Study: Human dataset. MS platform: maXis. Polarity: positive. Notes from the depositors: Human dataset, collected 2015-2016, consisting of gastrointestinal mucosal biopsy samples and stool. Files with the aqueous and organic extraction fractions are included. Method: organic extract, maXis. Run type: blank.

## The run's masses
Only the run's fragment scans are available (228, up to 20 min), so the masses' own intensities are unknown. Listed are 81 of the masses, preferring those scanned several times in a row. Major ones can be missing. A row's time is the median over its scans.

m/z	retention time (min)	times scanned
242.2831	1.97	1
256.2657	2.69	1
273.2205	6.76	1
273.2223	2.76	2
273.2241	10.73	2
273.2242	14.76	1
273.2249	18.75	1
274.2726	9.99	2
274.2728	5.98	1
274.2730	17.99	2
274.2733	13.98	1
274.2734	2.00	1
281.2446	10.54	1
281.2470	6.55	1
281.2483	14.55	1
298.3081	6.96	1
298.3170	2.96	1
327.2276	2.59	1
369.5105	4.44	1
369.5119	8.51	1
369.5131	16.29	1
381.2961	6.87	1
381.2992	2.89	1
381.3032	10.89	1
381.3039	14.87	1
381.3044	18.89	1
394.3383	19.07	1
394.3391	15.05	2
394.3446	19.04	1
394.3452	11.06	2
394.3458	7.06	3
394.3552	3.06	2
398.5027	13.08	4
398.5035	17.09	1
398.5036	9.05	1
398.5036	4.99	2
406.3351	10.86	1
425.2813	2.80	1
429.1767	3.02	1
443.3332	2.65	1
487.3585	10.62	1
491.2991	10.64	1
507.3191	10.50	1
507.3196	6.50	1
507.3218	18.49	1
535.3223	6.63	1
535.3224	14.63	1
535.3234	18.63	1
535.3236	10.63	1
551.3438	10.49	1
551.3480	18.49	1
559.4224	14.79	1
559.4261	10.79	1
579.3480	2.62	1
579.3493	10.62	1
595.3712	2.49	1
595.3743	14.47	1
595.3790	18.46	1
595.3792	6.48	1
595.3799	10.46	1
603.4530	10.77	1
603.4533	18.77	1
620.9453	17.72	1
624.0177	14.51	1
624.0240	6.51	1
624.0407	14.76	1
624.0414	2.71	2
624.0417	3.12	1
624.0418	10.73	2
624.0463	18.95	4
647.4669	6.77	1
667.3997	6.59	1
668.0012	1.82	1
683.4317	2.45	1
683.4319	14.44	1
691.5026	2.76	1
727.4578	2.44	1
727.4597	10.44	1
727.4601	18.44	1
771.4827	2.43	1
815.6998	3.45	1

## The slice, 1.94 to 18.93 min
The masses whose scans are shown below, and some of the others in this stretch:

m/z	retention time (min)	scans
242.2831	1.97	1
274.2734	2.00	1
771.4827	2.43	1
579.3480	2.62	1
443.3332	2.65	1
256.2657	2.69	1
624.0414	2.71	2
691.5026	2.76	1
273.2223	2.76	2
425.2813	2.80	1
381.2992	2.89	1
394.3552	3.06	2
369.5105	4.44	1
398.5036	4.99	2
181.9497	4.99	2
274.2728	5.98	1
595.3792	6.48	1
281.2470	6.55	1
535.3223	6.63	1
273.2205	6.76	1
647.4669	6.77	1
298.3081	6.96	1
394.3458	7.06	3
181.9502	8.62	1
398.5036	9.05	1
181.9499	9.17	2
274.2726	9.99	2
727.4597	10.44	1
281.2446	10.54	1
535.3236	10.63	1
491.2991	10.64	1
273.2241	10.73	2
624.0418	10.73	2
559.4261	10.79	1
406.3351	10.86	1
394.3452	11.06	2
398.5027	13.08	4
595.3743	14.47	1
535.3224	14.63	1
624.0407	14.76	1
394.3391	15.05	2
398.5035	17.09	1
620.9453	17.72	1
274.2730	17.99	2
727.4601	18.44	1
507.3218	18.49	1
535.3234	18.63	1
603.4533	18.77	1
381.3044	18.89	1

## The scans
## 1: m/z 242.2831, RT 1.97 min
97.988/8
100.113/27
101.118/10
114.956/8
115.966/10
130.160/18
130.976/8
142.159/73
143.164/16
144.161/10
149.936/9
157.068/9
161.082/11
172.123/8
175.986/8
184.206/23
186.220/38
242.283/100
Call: Ion formula C16H36N+; adduct and structure open.

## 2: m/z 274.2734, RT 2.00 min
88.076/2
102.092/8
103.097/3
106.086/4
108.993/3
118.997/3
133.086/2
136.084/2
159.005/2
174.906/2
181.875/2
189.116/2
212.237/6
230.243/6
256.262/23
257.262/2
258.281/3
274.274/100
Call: Ion formula C16H36NO2+; adduct and structure open. Estimated probability 0.93.
Ranked candidates: Palmitic acid, CCCCCCCCCCCCCCCC(=O)O as [M+NH4]+: 0.25; Lauryldiethanolamine, CCCCCCCCCCCCN(CCO)CCO as [M+H]+: 0.11; something else: 0.64
Fragment ions: 88.076 C4H10NO+ loss of C12H26O; 102.092 C5H12NO+ loss of C11H24O; 106.086 C4H12NO2+ loss of C12H24; 212.237 C14H30N+ loss of C2H6O2; 256.262 C16H34NO+ loss of H2O; 274.274 C16H36NO2+ (precursor)

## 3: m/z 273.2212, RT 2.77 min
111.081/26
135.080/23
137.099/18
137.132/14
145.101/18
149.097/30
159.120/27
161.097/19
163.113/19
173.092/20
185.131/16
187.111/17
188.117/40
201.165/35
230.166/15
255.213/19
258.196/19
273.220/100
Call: Ion formula C19H29O+; adduct and structure open.

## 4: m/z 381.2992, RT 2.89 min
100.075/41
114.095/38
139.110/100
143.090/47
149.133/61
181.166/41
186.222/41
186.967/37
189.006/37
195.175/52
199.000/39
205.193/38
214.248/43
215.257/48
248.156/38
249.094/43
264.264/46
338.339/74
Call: Ion formula probably C23H41O4+. Some main peaks are unassigned, so the spectrum may be mixed.

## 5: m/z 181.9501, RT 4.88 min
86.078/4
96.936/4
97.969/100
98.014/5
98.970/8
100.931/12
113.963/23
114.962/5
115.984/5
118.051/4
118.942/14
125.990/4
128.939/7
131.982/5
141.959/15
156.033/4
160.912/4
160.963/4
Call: Likely inorganic or metal-containing ion. Estimated probability 0.80.

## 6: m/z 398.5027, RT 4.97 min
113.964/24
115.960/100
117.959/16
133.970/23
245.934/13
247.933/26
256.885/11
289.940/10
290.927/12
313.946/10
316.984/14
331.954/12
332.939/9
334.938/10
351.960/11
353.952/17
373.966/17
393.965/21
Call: Likely inorganic or metal-containing ion. Estimated probability 0.80.

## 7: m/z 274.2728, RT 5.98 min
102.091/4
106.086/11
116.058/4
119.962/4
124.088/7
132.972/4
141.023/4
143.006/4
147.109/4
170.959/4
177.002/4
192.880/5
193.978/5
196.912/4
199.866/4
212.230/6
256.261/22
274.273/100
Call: Ion formula probably C16H36NO2+.

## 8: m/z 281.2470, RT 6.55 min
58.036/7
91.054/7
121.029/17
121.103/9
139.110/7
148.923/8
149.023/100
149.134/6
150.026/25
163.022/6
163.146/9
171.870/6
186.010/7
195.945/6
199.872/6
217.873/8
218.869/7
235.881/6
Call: Ion formula probably C18H33O2+. Some main peaks are unassigned, so the spectrum may be mixed.

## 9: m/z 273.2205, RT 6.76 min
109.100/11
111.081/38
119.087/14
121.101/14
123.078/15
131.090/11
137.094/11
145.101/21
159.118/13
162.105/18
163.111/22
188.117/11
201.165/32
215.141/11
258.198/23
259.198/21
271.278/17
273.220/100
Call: Ion formula C19H29O+; adduct and structure open.

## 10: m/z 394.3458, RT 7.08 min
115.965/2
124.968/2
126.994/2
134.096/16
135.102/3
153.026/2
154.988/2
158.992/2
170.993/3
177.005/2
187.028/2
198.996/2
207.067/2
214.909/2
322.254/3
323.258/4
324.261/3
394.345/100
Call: [M+H]+ of C28H43N; a weak lead is DODPA, CC(C)(C)CC(C)(C)c1ccc(Nc2ccc(C(C)(C)CC(C)(C)C)cc2)cc1 or something close to it.

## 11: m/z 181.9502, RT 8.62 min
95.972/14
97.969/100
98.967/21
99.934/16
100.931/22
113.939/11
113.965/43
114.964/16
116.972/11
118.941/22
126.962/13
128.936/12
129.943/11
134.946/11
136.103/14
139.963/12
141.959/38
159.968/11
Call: Likely inorganic or metal-containing ion. Estimated probability 0.80.

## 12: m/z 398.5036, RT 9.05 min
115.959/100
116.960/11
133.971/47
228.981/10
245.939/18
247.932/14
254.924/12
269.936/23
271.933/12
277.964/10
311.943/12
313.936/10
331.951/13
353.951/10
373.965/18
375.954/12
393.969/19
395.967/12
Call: Likely inorganic or metal-containing ion. Estimated probability 0.80.

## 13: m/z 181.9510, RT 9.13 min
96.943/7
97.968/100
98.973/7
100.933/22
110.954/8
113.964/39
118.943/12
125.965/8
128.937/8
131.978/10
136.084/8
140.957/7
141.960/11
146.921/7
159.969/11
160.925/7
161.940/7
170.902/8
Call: Likely inorganic or metal-containing ion. Estimated probability 0.80.

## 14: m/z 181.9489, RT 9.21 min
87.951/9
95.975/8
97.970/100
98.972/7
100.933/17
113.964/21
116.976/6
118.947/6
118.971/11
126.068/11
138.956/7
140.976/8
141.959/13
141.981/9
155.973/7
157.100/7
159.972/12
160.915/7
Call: Likely inorganic or metal-containing ion. Estimated probability 0.80.

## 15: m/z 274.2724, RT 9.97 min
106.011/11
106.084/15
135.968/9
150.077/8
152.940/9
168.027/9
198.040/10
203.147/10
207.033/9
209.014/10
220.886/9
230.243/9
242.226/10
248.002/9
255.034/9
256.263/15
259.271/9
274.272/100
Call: Ion formula probably C16H36NO2+.

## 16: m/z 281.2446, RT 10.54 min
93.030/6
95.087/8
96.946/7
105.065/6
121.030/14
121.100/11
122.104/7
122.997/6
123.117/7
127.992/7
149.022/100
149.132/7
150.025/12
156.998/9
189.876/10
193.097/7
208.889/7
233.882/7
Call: Formula: undetermined. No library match.

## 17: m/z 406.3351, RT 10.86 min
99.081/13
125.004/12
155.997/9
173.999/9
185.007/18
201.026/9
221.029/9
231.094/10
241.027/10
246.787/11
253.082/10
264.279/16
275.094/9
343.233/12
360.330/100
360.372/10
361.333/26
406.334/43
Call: Losses from the precursor: CH2O2 to 360.330. Formula: undetermined. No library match.

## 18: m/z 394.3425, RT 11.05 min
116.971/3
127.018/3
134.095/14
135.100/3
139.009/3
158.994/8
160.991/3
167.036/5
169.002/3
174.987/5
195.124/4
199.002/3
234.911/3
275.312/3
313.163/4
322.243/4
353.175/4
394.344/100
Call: Ion formula probably C28H44N+. A better scan would help confirm this.

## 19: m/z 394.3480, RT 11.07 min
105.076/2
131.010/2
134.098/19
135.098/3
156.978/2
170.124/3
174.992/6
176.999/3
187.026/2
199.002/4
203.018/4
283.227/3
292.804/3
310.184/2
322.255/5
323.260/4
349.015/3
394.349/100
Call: Ion formula C28H44N+; adduct and structure open. A better scan would help confirm this.

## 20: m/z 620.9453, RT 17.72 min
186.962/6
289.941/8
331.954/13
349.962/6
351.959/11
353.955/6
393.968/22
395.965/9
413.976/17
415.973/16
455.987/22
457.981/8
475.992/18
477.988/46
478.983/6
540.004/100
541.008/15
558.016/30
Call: Likely inorganic or metal-containing ion. Estimated probability 0.80.

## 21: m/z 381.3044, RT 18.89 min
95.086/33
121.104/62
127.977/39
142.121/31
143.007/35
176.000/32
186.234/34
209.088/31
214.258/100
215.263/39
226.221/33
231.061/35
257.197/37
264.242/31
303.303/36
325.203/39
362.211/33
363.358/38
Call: Formula: undetermined. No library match.

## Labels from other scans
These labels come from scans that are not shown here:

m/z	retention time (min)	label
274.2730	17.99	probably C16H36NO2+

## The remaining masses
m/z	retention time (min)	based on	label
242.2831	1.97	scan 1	probably C16H36N+
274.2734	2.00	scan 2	C16H36NO2+
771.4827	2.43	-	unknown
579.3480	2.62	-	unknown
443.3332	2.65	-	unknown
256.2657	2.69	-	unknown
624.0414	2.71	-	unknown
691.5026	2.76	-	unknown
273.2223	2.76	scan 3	probably C19H29O+
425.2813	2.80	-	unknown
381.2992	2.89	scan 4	tentatively C23H41O4+ (the spectrum may be mixed)
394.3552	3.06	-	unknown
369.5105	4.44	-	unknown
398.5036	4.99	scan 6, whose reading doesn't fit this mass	unknown
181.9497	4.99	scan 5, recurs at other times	probably an inorganic or metal-containing ion (perhaps background, or a peak's tail)
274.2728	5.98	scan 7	tentatively C16H36NO2+
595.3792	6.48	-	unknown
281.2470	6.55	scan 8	tentatively C18H33O2+ (the spectrum may be mixed)
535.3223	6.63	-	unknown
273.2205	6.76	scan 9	probably C19H29O+
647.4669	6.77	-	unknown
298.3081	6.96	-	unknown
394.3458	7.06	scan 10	tentatively DODPA or an isomer, C28H43N [M+H]+, usually a lab contaminant
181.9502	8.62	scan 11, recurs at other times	probably an inorganic or metal-containing ion (perhaps background, or a peak's tail)
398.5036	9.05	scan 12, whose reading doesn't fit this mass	unknown
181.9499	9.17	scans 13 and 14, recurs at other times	probably an inorganic or metal-containing ion (perhaps background, or a peak's tail)
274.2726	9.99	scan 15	tentatively C16H36NO2+
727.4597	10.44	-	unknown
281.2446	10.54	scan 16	unknown
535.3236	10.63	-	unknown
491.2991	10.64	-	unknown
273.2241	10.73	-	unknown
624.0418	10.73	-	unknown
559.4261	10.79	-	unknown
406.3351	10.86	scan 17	unknown
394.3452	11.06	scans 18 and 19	tentatively C28H44N+
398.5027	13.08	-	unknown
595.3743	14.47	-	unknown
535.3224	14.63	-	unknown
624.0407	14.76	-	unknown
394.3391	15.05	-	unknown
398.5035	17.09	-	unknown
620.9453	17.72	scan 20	probably an inorganic or metal-containing ion
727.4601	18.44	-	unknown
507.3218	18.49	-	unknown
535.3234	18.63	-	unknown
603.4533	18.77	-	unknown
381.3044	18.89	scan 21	unknown